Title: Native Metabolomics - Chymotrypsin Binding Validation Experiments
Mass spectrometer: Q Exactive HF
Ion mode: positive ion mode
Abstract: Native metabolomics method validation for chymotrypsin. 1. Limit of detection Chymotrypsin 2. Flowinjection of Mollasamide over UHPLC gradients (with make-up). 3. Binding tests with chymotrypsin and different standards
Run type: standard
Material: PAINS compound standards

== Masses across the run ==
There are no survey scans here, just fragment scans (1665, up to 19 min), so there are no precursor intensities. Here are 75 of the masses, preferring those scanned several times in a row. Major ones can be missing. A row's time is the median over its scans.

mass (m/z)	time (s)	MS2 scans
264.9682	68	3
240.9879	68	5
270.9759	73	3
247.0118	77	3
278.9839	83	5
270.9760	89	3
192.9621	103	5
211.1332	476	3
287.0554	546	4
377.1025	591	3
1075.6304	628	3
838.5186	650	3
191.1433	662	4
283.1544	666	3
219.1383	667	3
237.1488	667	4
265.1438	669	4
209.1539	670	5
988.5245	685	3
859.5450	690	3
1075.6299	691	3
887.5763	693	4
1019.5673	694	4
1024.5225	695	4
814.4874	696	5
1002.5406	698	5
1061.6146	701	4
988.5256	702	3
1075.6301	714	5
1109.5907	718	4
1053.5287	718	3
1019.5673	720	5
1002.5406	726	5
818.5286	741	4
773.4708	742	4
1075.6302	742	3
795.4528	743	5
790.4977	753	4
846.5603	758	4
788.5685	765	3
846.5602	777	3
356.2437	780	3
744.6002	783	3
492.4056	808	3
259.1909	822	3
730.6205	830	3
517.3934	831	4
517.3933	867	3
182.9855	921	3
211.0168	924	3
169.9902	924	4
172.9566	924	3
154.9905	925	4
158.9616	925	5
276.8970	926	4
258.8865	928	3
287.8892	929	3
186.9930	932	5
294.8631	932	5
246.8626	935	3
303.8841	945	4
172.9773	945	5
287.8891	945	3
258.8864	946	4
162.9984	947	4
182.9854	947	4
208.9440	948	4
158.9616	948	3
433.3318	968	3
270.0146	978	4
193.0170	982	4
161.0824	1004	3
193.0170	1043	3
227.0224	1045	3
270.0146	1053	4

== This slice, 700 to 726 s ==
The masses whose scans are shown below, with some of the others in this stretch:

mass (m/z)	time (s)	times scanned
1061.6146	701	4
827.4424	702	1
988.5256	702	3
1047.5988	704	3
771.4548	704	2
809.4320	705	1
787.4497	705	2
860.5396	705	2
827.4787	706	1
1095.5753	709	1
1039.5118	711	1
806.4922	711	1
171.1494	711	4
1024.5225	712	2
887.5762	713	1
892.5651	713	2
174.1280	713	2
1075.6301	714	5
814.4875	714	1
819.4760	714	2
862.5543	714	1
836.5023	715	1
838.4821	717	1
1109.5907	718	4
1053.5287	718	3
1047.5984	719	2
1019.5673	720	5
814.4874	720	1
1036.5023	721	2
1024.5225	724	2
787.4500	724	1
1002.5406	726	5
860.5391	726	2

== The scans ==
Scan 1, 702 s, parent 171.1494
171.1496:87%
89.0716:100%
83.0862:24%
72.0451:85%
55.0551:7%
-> Ion C9H19N2O+, likely [M+H]+ of C9H18N2O; structure open.
Ranked candidates for C9H18N2O [M+H]+: 3-Cyclohexyl-1,1-dimethylurea, CN(C)C(=O)NC1CCCCC1 (0.24); not listed (0.76)
Peak assignments: m/z 171.1496 C9H19N2O+ (precursor); m/z 89.0716 C3H9N2O+ (C6H10 lost); m/z 83.0862 C6H11+ (C3H8N2O lost); m/z 72.0451 C3H6NO+ (C6H13N lost); m/z 55.0551 C4H7+ (C5H12N2O lost)

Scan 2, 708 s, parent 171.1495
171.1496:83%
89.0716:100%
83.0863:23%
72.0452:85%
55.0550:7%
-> Ion C9H19N2O+, likely [M+H]+ of C9H18N2O; structure open.
Ranked candidates for C9H18N2O [M+H]+: 3-Cyclohexyl-1,1-dimethylurea, CN(C)C(=O)NC1CCCCC1 (0.24); not listed (0.76)
Peak assignments: m/z 171.1496 C9H19N2O+ (precursor); m/z 89.0716 C3H9N2O+ (C6H10 lost); m/z 83.0863 C6H11+ (C3H8N2O lost); m/z 72.0452 C3H6NO+ (C6H13N lost); m/z 55.0550 C4H7+ (C5H12N2O lost)

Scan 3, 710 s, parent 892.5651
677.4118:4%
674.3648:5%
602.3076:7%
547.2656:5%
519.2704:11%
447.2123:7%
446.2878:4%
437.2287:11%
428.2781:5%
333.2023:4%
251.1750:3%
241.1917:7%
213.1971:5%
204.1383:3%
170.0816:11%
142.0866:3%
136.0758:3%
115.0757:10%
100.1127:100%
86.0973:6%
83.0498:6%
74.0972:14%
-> Low-mass fragments fit 170.0816 C8H12NO3+, 115.0757 C6H11O2+, 100.1127 C6H14N+, 83.0498 C5H7O+, 74.0972 C4H12N+. No confident formula. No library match.

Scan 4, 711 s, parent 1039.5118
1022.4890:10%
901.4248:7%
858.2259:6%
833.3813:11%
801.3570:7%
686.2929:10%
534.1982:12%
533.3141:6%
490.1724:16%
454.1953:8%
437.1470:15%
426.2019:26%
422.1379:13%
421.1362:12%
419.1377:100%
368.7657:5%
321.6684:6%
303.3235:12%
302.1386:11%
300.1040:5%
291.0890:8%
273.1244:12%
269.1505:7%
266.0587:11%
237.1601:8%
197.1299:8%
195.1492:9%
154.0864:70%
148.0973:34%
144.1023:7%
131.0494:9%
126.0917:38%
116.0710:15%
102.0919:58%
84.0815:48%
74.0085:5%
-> Low-mass fragments fit 154.0864 C8H12NO2+, 148.0973 C6H14NO3+, 144.1023 C7H14NO2+, 131.0494 C9H7O+, 126.0917 C7H12NO+, 116.0710 C5H10NO2+, 102.0919 C5H12NO+, 84.0815 C5H10N+. Possible markers: 84.0815 (lysine or pipecolate immonium). No confident formula. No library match.

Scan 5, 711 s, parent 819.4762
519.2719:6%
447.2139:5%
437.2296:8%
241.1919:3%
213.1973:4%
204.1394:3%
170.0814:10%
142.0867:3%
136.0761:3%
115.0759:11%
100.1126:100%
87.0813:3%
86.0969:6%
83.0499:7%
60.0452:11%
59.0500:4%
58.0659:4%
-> Low-mass fragments fit 170.0814 C8H12NO3+, 115.0759 C6H11O2+, 100.1126 C6H14N+, 86.0969 C5H12N+, 83.0499 C5H7O+. No confident formula. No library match.

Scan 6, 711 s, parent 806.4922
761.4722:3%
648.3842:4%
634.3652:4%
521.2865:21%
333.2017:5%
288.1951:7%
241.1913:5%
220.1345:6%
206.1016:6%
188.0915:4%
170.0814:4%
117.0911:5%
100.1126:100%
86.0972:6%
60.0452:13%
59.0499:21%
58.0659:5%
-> Best ion formula, uncertain: C41H68N5O11+.
Peak assignments: m/z 241.1913 C13H25N2O2+; m/z 220.1345 C13H18NO2+; m/z 170.0814 C8H12NO3+; m/z 117.0911 C6H13O2+; m/z 100.1126 C6H14N+; m/z 86.0972 C5H12N+; m/z 60.0452 C2H6NO+; m/z 59.0499 C3H7O+; m/z 58.0659 C3H8N+

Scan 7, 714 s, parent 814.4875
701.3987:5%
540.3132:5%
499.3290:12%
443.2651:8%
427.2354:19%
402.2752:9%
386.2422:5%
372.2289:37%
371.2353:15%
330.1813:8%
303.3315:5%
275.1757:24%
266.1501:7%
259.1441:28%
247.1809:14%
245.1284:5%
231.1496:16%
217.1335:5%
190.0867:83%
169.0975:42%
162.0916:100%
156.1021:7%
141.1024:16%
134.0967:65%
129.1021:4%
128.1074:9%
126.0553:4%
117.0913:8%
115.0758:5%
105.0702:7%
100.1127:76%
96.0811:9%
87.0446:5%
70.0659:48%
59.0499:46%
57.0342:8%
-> Ion C45H64N7O7+, likely [M+H]+ of C45H63N7O7; structure open. Class: Carboxylic acids and derivatives.
Ranked candidates for C45H63N7O7 [M+H]+: Lingaoamide, CCC(C)C1NC(=O)C(Cc2ccccc2)N(C)C(=O)C2CCCN2C(=O)C(C)NC(=O)C2CCCN2C(=O)C(Cc2ccccc2)NC(=O)C(CC(C)C)N(C)C1=O (0.12); CC(C)CC1NC(=O)C(Cc2ccccc2)N(C)C(=O)C2CCCN2C(=O)C(C)NC(=O)C2CCCN2C(=O)C(Cc2ccccc2)NC(=O)C(CC(C)C)N(C)C1=O (in silico) (0.06); not listed (0.82)
Peak assignments: m/z 540.3132 C35H42NO4+; m/z 499.3290 C28H43N4O4+; m/z 427.2354 C23H31N4O4+; m/z 386.2422 C17H32N5O5+; m/z 372.2289 C21H30N3O3+; m/z 371.2353 C22H31N2O3+; m/z 275.1757 C16H23N2O2+; m/z 266.1501 C13H20N3O3+; m/z 259.1441 C13H17N5O+•; m/z 247.1809 C15H23N2O+; m/z 231.1496 C14H19N2O+; m/z 190.0867 C11H12NO2+; m/z 169.0975 C8H13N2O2+; m/z 162.0916 C10H12NO+; m/z 156.1021 C8H14NO2+; m/z 141.1024 C7H13N2O+; m/z 134.0967 C9H12N+; m/z 129.1021 C6H13N2O+; m/z 128.1074 C7H14NO+; m/z 117.0913 C6H13O2+; m/z 115.0758 C6H11O2+; m/z 105.0702 C8H9+; m/z 100.1127 C6H14N+; m/z 96.0811 C6H10N+; m/z 87.0446 C4H7O2+; m/z 70.0659 C4H8N+; m/z 59.0499 C3H7O+; m/z 57.0342 C3H5O+

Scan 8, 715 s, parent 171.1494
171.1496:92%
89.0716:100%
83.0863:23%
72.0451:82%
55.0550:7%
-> Ion C9H19N2O+, likely [M+H]+ of C9H18N2O; structure open.
Ranked candidates for C9H18N2O [M+H]+: 3-Cyclohexyl-1,1-dimethylurea, CN(C)C(=O)NC1CCCCC1 (0.24); not listed (0.76)
Peak assignments: m/z 171.1496 C9H19N2O+ (precursor); m/z 89.0716 C3H9N2O+ (C6H10 lost); m/z 83.0863 C6H11+ (C3H8N2O lost); m/z 72.0451 C3H6NO+ (C6H13N lost); m/z 55.0550 C4H7+ (C5H12N2O lost)

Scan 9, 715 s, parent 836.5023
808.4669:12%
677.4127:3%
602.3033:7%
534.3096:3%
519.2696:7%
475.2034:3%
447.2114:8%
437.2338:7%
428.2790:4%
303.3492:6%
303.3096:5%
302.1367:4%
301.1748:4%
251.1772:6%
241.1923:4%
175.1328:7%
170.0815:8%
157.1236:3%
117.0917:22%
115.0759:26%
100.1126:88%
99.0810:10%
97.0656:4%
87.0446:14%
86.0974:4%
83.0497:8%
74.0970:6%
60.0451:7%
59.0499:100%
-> Low-mass fragments fit 170.0815 C8H12NO3+, 117.0917 C6H13O2+, 115.0759 C6H11O2+, 100.1126 C6H14N+, 99.0810 C6H11O+, 87.0446 C4H7O2+, 83.0497 C5H7O+, 74.0970 C4H12N+, 60.0451 C2H6NO+. No confident formula. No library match.

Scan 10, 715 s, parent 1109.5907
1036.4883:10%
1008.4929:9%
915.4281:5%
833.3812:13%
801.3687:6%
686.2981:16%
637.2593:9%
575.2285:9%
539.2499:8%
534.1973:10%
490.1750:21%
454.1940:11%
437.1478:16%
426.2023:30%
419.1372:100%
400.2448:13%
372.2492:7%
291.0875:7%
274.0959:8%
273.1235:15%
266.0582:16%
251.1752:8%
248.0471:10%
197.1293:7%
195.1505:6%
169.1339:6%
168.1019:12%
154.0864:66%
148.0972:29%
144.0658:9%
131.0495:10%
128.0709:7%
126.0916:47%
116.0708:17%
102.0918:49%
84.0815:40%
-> Low-mass fragments fit 169.1339 C9H17N2O+, 148.0972 C6H14NO3+, 144.0658 C6H10NO3+, 128.0709 C6H10NO2+, 126.0916 C7H12NO+, 116.0708 C5H10NO2+, 102.0918 C5H12NO+, 84.0815 C5H10N+. Possible markers: 84.0815 (lysine or pipecolate immonium). No confident formula. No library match.

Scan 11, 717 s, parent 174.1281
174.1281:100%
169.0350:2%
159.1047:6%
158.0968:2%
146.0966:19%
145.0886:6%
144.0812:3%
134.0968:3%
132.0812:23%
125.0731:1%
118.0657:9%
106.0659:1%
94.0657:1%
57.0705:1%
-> Tentative: 2,2,4-Trimethyl-1,2-dihydroquinoline (C12H15N, [M+H]+), c1cccc2c1C(C)=CC(C)(C)N2, or a close isomer. Compound class: Organoheterocyclic compounds / Quinolines and derivatives.
Peak assignments: m/z 174.1281 C12H16N+ (precursor); m/z 159.1047 C11H13N+•; m/z 158.0968 C11H12N+ (CH4 lost); m/z 145.0886 C10H11N+•; m/z 144.0812 C10H10N+ (C2H6 lost); m/z 132.0812 C9H10N+ (C3H6 lost); m/z 118.0657 C8H8N+ (C4H8 lost)

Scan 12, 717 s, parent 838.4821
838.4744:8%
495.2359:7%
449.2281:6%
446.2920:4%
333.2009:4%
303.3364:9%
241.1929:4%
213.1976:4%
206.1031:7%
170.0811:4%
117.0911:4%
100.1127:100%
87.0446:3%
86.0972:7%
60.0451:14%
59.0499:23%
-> Low-mass fragments fit 100.1127 C6H14N+, 86.0972 C5H12N+. No confident formula. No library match.

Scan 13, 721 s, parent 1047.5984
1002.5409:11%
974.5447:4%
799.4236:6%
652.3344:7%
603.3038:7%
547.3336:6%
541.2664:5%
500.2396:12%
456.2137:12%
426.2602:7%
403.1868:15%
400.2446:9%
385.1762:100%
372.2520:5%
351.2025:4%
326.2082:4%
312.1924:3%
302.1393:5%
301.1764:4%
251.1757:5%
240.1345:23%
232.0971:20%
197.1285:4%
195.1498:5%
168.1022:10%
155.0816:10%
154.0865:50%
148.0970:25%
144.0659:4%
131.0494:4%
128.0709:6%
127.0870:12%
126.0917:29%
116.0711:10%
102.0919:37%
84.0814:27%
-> Low-mass fragments fit 154.0865 C8H12NO2+, 148.0970 C6H14NO3+, 128.0709 C6H10NO2+, 127.0870 C6H11N2O+, 126.0917 C7H12NO+, 116.0711 C5H10NO2+, 102.0919 C5H12NO+, 84.0814 C5H10N+. Possible markers: 84.0814 (lysine or pipecolate immonium). No confident formula. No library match.

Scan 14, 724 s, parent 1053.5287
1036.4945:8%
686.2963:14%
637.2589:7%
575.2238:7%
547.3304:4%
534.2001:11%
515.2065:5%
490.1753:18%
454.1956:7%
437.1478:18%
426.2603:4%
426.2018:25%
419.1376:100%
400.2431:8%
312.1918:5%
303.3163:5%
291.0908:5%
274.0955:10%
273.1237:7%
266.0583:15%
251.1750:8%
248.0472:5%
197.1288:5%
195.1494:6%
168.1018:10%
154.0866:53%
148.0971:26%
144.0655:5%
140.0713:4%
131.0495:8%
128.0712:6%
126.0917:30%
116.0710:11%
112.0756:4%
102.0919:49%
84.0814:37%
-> Low-mass fragments fit 154.0866 C8H12NO2+, 148.0971 C6H14NO3+, 128.0712 C6H10NO2+, 126.0917 C7H12NO+, 116.0710 C5H10NO2+, 102.0919 C5H12NO+, 84.0814 C5H10N+. Possible markers: 84.0814 (lysine or pipecolate immonium). No confident formula. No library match.

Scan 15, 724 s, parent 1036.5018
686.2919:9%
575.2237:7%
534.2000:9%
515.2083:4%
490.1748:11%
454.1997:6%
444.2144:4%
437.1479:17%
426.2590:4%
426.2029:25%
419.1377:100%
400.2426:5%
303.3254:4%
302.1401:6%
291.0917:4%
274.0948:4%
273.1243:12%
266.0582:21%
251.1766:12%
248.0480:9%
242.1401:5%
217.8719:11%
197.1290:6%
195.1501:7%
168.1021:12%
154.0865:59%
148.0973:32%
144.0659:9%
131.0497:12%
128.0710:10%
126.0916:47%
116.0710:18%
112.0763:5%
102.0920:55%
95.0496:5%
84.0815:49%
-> Low-mass fragments fit 154.0865 C8H12NO2+, 148.0973 C6H14NO3+, 144.0659 C6H10NO3+, 128.0710 C6H10NO2+, 126.0916 C7H12NO+, 116.0710 C5H10NO2+, 102.0920 C5H12NO+, 84.0815 C5H10N+. Possible markers: 84.0815 (lysine or pipecolate immonium). No confident formula. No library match.

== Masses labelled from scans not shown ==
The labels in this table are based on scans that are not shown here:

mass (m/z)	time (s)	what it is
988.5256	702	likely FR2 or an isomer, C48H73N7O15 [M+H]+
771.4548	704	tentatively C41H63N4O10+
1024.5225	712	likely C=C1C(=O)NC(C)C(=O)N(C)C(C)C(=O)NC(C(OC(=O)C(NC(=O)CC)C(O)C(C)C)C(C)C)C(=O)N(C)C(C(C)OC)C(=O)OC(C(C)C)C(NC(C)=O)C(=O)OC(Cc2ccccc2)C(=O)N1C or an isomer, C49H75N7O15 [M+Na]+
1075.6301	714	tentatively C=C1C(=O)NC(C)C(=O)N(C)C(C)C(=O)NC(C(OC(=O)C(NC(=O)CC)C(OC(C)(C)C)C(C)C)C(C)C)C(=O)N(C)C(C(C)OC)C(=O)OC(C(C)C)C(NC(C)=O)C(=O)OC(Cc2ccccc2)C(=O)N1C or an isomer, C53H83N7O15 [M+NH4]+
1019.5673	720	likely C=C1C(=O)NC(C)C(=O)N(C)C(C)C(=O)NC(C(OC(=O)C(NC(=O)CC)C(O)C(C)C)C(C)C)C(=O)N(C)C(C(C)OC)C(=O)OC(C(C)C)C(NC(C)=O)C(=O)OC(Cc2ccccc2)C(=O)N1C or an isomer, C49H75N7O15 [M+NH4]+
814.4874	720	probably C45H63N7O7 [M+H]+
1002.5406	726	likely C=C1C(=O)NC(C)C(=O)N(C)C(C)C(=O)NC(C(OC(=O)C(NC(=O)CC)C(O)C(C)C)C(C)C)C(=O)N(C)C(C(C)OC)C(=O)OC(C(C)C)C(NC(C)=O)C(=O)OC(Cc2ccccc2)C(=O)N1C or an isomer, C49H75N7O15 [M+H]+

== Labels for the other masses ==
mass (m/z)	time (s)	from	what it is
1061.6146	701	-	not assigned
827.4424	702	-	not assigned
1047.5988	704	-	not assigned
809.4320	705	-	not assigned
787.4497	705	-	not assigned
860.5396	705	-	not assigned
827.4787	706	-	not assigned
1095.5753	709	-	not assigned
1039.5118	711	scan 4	not assigned
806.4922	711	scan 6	tentatively C41H68N5O11+
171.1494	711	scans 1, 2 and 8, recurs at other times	probably C9H18N2O [M+H]+ (perhaps background, or a peak's tail)
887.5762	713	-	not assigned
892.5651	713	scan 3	not assigned
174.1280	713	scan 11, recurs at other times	tentatively 2,2,4-Trimethyl-1,2-dihydroquinoline or an isomer, C12H15N [M+H]+, usually a lab contaminant (perhaps background, or a peak's tail)
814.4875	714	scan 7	probably C45H63N7O7 [M+H]+
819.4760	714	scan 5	not assigned
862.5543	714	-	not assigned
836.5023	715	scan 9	not assigned
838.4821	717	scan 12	not assigned
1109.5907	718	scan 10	not assigned
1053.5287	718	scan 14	not assigned
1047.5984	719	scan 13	not assigned
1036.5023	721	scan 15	not assigned
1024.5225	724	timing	probably [M+Na]+ of the molecule that gives 1002.5406 (C49H75N7O15)
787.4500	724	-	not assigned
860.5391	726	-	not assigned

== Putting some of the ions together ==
- At 726 s, 2 masses probably come from one molecule, likely C=C1C(=O)NC(C)C(=O)N(C)C(C)C(=O)NC(C(OC(=O)C(NC(=O)CC)C(O)C(C)C)C(C)C)C(=O)N(C)C(C(C)OC)C(=O)OC(C(C)C)C(NC(C)=O)C(=O)OC(Cc2ccccc2)C(=O)N1C or an isomer (C49H75N7O15): 1002.5406 [M+H]+ and 1024.5225 [M+Na]+.